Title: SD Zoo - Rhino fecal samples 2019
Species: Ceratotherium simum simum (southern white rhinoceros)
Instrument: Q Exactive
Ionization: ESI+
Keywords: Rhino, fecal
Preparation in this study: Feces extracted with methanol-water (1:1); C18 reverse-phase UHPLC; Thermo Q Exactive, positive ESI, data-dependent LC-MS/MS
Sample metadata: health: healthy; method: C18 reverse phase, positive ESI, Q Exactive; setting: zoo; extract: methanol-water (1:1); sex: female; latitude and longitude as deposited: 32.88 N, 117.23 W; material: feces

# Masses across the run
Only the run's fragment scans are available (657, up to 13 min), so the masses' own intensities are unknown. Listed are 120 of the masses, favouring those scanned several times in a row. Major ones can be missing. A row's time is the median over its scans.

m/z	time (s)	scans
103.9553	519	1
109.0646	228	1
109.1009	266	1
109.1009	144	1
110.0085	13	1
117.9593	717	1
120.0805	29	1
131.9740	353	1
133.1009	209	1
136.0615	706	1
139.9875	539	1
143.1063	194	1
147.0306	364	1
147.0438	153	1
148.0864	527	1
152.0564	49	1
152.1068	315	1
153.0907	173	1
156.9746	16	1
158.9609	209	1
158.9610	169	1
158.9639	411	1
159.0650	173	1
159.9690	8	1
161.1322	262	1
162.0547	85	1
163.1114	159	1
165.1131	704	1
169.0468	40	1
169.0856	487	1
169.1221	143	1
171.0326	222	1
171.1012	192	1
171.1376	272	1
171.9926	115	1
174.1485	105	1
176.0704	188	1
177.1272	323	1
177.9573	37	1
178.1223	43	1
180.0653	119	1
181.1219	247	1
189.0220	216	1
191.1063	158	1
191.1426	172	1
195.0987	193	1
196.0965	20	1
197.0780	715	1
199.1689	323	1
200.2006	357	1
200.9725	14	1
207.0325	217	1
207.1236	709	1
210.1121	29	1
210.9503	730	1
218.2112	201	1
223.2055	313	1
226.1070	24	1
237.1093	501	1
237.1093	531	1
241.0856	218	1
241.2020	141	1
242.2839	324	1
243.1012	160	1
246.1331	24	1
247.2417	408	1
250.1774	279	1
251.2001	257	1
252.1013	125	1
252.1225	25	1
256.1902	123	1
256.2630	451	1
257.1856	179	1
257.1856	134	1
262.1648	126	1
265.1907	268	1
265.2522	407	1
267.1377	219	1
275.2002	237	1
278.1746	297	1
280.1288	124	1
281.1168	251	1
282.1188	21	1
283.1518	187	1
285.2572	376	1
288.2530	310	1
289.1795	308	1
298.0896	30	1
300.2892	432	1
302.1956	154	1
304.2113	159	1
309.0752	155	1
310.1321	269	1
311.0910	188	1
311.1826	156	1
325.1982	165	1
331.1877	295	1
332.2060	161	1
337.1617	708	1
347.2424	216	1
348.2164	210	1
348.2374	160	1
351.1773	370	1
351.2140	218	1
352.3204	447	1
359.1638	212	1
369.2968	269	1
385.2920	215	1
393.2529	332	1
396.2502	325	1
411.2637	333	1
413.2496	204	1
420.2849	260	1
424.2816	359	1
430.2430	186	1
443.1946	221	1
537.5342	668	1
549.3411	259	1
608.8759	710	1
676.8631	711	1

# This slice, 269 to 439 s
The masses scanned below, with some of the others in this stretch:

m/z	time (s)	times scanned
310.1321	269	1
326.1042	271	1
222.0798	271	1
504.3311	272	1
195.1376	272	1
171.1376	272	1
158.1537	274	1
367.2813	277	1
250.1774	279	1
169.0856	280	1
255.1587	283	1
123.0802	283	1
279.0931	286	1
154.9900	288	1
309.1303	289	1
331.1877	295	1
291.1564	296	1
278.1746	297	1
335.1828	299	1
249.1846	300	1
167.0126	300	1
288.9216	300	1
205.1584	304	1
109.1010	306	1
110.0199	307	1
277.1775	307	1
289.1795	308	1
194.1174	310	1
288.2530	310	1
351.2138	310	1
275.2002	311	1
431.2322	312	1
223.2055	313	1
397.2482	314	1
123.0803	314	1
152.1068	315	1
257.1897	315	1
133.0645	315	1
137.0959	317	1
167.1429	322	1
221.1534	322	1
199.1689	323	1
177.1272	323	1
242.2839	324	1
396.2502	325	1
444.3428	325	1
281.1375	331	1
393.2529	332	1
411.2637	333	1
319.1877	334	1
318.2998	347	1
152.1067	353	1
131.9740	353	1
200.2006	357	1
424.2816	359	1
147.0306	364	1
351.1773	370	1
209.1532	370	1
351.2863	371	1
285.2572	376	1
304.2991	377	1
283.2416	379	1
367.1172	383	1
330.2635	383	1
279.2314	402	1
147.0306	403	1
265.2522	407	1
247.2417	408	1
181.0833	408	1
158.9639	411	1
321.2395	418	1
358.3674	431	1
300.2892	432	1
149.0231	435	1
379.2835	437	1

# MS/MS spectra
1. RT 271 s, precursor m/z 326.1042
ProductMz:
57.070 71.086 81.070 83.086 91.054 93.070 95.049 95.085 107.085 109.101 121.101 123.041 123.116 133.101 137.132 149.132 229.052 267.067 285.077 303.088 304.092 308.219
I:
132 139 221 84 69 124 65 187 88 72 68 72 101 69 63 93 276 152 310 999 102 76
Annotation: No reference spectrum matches. No formula scored well. Fragments with one fitting formula: 149.132 C11H17+, 137.132 C10H17+, 133.101 C10H13+, 123.116 C9H15+, 121.101 C9H13+, 107.085 C8H11+, 95.085 C7H11+, 95.049 C6H7O+, 93.070 C7H9+, 91.054 C7H7+, 83.086 C6H11+, 81.070 C6H9+, 71.086 C5H11+, 57.070 C4H9+.

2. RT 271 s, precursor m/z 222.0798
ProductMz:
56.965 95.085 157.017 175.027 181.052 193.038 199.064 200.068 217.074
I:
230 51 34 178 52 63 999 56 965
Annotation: Reads as calcium adduct ion (CaC10H16NO2+). Estimated probability 0.53.

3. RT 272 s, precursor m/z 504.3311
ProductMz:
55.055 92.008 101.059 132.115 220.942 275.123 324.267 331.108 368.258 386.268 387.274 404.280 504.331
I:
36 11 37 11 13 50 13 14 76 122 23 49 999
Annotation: C29H46NO6+; most likely C29H45NO6 as [M+H]+. No structure assigned. Estimated probability 0.75.
Fragment ions: 55.055 C4H7+; 101.059 C5H9O2+; 324.267 C23H34N+; 368.258 C24H34NO2+; 386.268 C24H36NO3+; 404.280 C24H38NO4+; 504.331 C29H46NO6+ precursor

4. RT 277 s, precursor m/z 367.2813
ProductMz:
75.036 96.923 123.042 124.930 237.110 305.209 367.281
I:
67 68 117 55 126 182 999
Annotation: Ion formula probably C20H40NaO4+. This scan alone may not settle the call.

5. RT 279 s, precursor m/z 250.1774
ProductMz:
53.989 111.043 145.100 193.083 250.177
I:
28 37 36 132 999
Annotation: Composition C13H25NNaO2+; not identified further. This ion alone may not settle the call.

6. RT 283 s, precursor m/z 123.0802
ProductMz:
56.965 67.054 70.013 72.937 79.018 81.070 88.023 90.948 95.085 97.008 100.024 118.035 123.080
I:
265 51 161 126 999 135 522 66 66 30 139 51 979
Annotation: C8H11O+; most likely C8H10O as [M+H]+. No structure assigned.

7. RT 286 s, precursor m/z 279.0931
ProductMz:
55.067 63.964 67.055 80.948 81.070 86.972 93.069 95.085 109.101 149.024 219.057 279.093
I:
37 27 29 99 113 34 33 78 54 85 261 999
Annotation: Composition C18H16OP+; not identified further.

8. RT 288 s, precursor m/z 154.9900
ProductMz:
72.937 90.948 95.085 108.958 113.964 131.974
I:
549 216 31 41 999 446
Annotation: Likely inorganic or metal-containing ion. Estimated probability 0.80.

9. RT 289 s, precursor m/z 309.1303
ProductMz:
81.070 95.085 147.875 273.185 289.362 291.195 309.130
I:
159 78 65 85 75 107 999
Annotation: Ion formula probably C14H22NaO6+. This scan alone may not settle the call.

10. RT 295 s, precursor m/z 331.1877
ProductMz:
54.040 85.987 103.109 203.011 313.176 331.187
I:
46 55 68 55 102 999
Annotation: Ion formula probably C18H28NaO4+.

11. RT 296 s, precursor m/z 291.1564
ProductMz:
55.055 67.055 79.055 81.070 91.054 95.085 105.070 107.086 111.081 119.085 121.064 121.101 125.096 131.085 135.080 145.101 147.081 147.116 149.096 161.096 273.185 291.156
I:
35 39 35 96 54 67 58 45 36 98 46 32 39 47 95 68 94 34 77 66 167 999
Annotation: C15H24NaO4+; most likely C15H24O4 as [M+Na]+. No structure assigned. Estimated probability 0.75.
Fragment ions: 55.055 C4H7+; 67.055 C5H7+; 79.055 C6H7+; 81.070 C6H9+; 91.054 C7H7+; 95.085 C7H11+; 105.070 C8H9+; 107.086 C8H11+; 111.081 C7H11O+; 119.085 C9H11+; 121.064 C8H9O+; 121.101 C9H13+; 125.096 C8H13O+; 131.085 C10H11+; 135.080 C9H11O+; 145.101 C11H13+; 147.081 C10H11O+; 147.116 C11H15+; 149.096 C10H13O+; 161.096 C11H13O+; 291.156 C15H24NaO4+ precursor

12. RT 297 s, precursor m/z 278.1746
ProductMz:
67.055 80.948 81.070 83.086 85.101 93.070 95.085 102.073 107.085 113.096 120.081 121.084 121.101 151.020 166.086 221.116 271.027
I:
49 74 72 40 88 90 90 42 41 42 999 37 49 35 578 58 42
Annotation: [M+H]+ of C16H23NO3; best candidate, uncertain: Phe-C7:0, CCCCCCC(=O)NC(Cc1ccccc1)C(=O)O. Estimated probability 0.59. Likely class: Carboxylic acids and derivatives.
Fragment ions: 67.055 C5H7+; 81.070 C6H9+; 85.101 C6H13+; 93.070 C7H9+; 95.085 C7H11+; 107.085 C8H11+; 113.096 C7H13O+; 120.081 C8H10N+; 121.101 C9H13+; 166.086 C9H12NO2+; 221.116 C13H17O3+ (C3H7N lost)
Chance of each structure for C16H23NO3 [M+H]+: Phe-C7:0, CCCCCCC(=O)NC(Cc1ccccc1)C(=O)O, p=0.59; not listed, p=0.41

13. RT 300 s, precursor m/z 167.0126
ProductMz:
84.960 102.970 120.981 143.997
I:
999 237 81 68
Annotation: Likely inorganic or metal-containing ion. Estimated probability 0.80.

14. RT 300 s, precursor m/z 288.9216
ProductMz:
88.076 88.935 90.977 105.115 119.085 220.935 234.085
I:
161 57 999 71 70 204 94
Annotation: Likely inorganic or metal-containing ion. Estimated probability 0.80.

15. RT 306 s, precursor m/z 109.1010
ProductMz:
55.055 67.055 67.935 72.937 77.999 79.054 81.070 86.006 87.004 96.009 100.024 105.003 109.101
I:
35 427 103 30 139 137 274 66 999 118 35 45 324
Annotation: Composition C8H13+; not identified further. This scan alone may not settle the call.

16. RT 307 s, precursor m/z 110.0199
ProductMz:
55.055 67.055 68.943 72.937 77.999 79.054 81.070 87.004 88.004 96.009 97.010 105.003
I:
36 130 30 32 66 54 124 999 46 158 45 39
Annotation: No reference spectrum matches. No formula scored well.

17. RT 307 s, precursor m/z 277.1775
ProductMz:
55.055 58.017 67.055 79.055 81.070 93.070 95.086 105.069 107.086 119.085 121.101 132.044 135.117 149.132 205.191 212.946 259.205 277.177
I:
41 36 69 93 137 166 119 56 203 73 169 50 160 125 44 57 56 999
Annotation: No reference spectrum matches. No formula scored well. Fragments with one fitting formula: 149.132 C11H17+, 135.117 C10H15+, 121.101 C9H13+, 119.085 C9H11+, 107.086 C8H11+, 105.069 C8H9+, 95.086 C7H11+, 93.070 C7H9+, 81.070 C6H9+, 79.055 C6H7+, 67.055 C5H7+.

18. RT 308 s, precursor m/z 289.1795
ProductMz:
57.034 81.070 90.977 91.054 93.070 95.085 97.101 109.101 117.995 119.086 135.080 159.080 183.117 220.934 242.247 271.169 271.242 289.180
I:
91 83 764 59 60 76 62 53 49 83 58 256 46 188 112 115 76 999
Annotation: Composition C18H25O3+; not identified further. This scan alone may not settle the call.

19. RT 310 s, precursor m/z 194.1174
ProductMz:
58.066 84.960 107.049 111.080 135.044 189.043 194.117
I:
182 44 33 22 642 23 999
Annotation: [M]+ of C11H16NO2; best candidate, uncertain: (4-carboxyphenyl)methyl-trimethylazanium, C[N+](C)(C)Cc1ccc(C(=O)O)cc1. Estimated probability 0.56.
Fragment ions: 58.066 C3H8N+; 107.049 C7H7O+ (C4H9NO lost); 135.044 C8H7O2+ (C3H9N lost); 194.117 C11H16NO2+ precursor
Chance of each structure for C11H16NO2 [M]+: (4-carboxyphenyl)methyl-trimethylazanium, C[N+](C)(C)Cc1ccc(C(=O)O)cc1, p=0.56; (3-carboxyphenyl)methyl-trimethylazanium, C[N+](C)(C)Cc1cccc(C(=O)O)c1, p=0.06; not listed, p=0.38

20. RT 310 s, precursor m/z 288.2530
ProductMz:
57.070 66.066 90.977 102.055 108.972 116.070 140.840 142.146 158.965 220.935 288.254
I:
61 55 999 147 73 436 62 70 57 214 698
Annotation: Ion formula probably C16H34NO3+.

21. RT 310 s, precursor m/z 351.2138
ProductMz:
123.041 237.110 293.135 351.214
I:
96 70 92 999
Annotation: Ion formula probably C18H32NaO5+. This ion alone may not settle the call. Estimated probability 0.76.
Fragment ions: 123.041 C5H8NaO2+; 237.110 C11H18NaO4+; 293.135 C14H22NaO5+ (C4H10 lost); 351.214 C18H32NaO5+ precursor

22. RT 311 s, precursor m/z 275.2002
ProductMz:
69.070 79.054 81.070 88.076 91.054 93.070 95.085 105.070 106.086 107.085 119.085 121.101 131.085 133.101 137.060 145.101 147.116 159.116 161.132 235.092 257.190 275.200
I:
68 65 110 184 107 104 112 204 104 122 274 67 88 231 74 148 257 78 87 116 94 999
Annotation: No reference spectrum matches. No formula scored well. Mass differences fit H2O to 257.190. Fragments with one fitting formula: 161.132 C12H17+, 159.116 C12H15+, 147.116 C11H15+, 145.101 C11H13+, 137.060 C8H9O2+, 133.101 C10H13+, 131.085 C10H11+, 121.101 C9H13+, 119.085 C9H11+, 107.085 C8H11+, 105.070 C8H9+, 95.085 C7H11+, 93.070 C7H9+, 91.054 C7H7+, 81.070 C6H9+, 79.054 C6H7+, 69.070 C5H9+. Possible markers: 91.054 (benzyl or tropylium).

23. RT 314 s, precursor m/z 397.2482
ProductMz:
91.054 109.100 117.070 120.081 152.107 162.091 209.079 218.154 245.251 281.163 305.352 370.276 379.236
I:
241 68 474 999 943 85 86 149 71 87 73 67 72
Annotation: C24H33N2O3+; most likely C24H32N2O3 as [M+H]+. No structure assigned. Estimated probability 0.98.
Fragment ions: 91.054 C7H7+; 109.100 C8H13+; 117.070 C9H9+; 120.081 C8H10N+; 152.107 C9H14NO+; 162.091 C10H12NO+; 218.154 C14H20NO+

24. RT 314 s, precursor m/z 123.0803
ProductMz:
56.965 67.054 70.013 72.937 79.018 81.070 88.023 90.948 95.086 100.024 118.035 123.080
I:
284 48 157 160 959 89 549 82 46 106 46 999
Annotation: C8H11O+; most likely C8H10O as [M+H]+. No structure assigned.

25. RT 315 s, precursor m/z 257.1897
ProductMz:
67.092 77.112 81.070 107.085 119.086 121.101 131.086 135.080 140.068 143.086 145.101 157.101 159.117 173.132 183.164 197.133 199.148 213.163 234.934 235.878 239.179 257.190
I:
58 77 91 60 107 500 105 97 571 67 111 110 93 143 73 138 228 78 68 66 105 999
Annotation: Composition C18H25O+; not identified further. Estimated probability 1.00. Likely class: Prenol lipids.
Fragment ions: 81.070 C6H9+; 107.085 C8H11+; 119.086 C9H11+; 121.101 C9H13+; 131.086 C10H11+; 135.080 C9H11O+; 143.086 C11H11+; 145.101 C11H13+; 157.101 C12H13+; 159.117 C12H15+ (C6H10O lost); 173.132 C13H17+ (C5H8O lost); 197.133 C15H17+ (C3H8O lost); 199.148 C15H19+ (C3H6O lost); 213.163 C16H21+ (C2H4O lost); 239.179 C18H23+ (H2O lost); 257.190 C18H25O+ precursor
Chance of each structure for C18H26O2 [M+H-H2O]+: CC(=O)C=CC=C(C)C=CC1=C(C)C(O)CCC1(C)C, p=0.15; CC(=O)C=CC=C(C)C=CC1C(C)=CC(O)CC1(C)C, p=0.11; not listed, p=0.74

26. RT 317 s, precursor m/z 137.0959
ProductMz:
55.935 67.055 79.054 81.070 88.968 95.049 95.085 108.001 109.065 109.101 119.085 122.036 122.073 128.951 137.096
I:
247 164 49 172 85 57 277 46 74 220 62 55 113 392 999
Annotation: Composition C9H13O+; not identified further. Estimated probability 1.00.
Fragment ions: 67.055 C5H7+ (C4H6O lost); 79.054 C6H7+ (C3H6O lost); 81.070 C6H9+ (C3H4O lost); 95.049 C6H7O+ (C3H6 lost); 95.085 C7H11+ (C2H2O lost); 109.065 C7H9O+ (C2H4 lost); 109.101 C8H13+ (CO lost); 119.085 C9H11+ (H2O lost); 122.073 C8H10O+•; 137.096 C9H13O+ precursor

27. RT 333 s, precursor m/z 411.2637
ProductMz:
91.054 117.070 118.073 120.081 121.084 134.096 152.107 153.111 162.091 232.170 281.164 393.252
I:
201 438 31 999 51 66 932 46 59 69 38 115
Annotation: C25H35N2O3+; most likely C25H34N2O3 as [M+H]+. No structure assigned. Estimated probability 0.99. Likely class: Carboxylic acids and derivatives.
Fragment ions: 91.054 C7H7+; 117.070 C9H9+; 120.081 C8H10N+; 134.096 C9H12N+; 152.107 C9H14NO+; 162.091 C10H12NO+; 232.170 C15H22NO+
Chance of each structure for C25H34N2O3 [M+H]+: CCCCCCC(=O)NC(Cc1ccccc1)C(=O)NC(CO)Cc1ccccc1 (in silico), p=0.18; not listed, p=0.82

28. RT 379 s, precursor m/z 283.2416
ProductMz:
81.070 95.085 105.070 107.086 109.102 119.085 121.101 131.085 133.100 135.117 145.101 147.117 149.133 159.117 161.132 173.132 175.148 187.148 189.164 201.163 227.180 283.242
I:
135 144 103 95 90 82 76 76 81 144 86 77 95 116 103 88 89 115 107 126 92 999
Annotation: Composition C21H31+; not identified further. Estimated probability 0.95.
Fragment ions: 81.070 C6H9+; 95.085 C7H11+; 105.070 C8H9+; 107.086 C8H11+; 109.102 C8H13+; 119.085 C9H11+; 121.101 C9H13+; 131.085 C10H11+; 133.100 C10H13+; 135.117 C10H15+; 145.101 C11H13+; 147.117 C11H15+; 149.133 C11H17+; 159.117 C12H15+; 161.132 C12H17+; 173.132 C13H17+; 175.148 C13H19+; 187.148 C14H19+ (C7H12 lost); 189.164 C14H21+ (C7H10 lost); 201.163 C15H21+ (C6H10 lost); 227.180 C17H23+ (C4H8 lost); 283.242 C21H31+ precursor
Chance of each structure for C21H34O2 [M+H-2H2O]+: C=CC1CCC2C3C(O)CC4CC(O)CCC4(C)C3CCC12C, p=0.16; C=CC1CCC2C3CCC4CC(O)CCC4(C)C3CC(O)C12C, p=0.09; not listed, p=0.75

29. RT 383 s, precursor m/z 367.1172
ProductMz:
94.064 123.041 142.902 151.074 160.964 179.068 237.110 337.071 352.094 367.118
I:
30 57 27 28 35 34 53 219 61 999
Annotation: C21H19O6+; most likely C21H18O6 as [M+H]+. No structure assigned. Estimated probability 0.93.
Fragment ions: 151.074 C9H11O2+; 337.071 C19H13O6+ (C2H6 lost); 352.094 C20H16O6+•; 367.118 C21H19O6+ precursor
Chance of each structure for C21H18O6 [M+H]+: COc1c(-c2ccc(O)cc2)oc2c3c(cc(O)c2c1=O)OC(C)(C)C=C3 (in silico), p=0.14; COc1c(-c2ccc(O)cc2)oc2cc3c(c(O)c2c1=O)C=CC(C)(C)O3, p=0.04; not listed, p=0.82

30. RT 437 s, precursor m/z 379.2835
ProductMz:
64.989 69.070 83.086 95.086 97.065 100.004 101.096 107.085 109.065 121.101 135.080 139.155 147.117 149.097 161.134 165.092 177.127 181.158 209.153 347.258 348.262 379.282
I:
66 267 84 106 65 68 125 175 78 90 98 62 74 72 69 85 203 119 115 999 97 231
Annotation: Composition C23H39O4+; not identified further. Estimated probability 0.99.
Fragment ions: 69.070 C5H9+; 83.086 C6H11+; 95.086 C7H11+; 97.065 C6H9O+; 101.096 C6H13O+; 107.085 C8H11+; 109.065 C7H9O+; 121.101 C9H13+; 135.080 C9H11O+; 147.117 C11H15+; 149.097 C10H13O+; 177.127 C12H17O+; 181.158 C12H21O+; 209.153 C13H21O2+; 347.258 C22H35O3+ (CH4O lost); 379.282 C23H39O4+ precursor

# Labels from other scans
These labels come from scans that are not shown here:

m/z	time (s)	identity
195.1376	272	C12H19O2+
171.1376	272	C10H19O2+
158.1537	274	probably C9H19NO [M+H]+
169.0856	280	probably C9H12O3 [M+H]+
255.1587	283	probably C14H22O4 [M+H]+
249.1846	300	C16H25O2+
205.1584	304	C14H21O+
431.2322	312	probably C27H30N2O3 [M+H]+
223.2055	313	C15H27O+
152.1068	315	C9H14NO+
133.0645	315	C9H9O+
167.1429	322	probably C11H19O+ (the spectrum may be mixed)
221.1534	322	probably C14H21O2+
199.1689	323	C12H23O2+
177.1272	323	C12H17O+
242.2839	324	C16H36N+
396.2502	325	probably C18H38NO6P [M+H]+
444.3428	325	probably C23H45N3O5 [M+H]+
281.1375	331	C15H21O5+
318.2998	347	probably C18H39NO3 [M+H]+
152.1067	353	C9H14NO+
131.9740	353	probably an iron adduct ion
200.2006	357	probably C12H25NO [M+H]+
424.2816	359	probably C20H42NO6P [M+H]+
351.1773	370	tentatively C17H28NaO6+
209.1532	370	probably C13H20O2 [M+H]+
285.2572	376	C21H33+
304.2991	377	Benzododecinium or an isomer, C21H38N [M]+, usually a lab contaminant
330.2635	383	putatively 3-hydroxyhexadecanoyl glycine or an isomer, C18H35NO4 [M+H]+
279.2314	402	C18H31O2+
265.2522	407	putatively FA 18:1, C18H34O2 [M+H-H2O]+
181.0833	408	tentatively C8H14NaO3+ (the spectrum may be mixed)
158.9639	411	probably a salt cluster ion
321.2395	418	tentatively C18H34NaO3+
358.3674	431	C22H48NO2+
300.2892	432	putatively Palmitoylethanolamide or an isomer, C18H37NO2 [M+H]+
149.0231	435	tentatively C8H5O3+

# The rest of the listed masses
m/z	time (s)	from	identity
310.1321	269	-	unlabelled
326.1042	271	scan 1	unlabelled
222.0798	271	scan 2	probably a calcium adduct ion
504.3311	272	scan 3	probably C29H45NO6 [M+H]+
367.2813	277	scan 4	tentatively C20H40NaO4+
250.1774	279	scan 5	probably C13H25NNaO2+
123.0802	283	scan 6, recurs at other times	probably C8H10O [M+H]+ (perhaps background, or a peak's tail)
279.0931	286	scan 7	probably C18H16OP+
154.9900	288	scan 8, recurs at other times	probably an inorganic or metal-containing ion (perhaps background, or a peak's tail)
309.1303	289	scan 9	tentatively C14H22NaO6+
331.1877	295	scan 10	tentatively C18H28NaO4+
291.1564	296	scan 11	probably C15H24O4 [M+Na]+
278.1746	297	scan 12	tentatively Phe-C7:0, C16H23NO3 [M+H]+
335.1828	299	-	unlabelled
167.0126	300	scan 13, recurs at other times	probably an inorganic or metal-containing ion (perhaps background, or a peak's tail)
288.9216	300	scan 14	probably an inorganic or metal-containing ion
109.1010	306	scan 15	probably C8H13+
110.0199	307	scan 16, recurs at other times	unlabelled (perhaps background, or a peak's tail)
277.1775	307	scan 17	unlabelled
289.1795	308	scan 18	probably C18H25O3+
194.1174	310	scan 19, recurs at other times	tentatively (4-carboxyphenyl)methyl-trimethylazanium, C11H16NO2 [M]+, usually a lab contaminant (perhaps background, or a peak's tail)
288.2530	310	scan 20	tentatively C16H34NO3+
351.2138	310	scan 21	tentatively C18H32NaO5+
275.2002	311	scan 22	unlabelled
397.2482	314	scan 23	probably C24H32N2O3 [M+H]+
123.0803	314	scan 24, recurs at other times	probably C8H10O [M+H]+ (perhaps background, or a peak's tail)
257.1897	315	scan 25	C18H25O+
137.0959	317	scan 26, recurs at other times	C9H13O+ (perhaps background, or a peak's tail)
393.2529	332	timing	probably [M+H-H2O]+ of the molecule that gives 411.2637 (C25H34N2O3)
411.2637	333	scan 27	probably C25H34N2O3 [M+H]+
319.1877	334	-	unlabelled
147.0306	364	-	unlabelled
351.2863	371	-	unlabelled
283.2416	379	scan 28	C21H31+
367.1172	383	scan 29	probably C21H18O6 [M+H]+
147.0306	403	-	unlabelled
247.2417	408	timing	probably [M+H-2H2O]+ of the molecule that gives 265.2522 (putatively FA 18:1)
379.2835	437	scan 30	C23H39O4+

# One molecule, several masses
- At 333 s, 2 masses probably come from one molecule, C25H34N2O3: 411.2637 [M+H]+ and 393.2529 [M+H-H2O]+.
- At 407 s, 2 masses probably come from one molecule, putatively FA 18:1 (C18H34O2): 265.2522 [M+H-H2O]+ and 247.2417 [M+H-2H2O]+.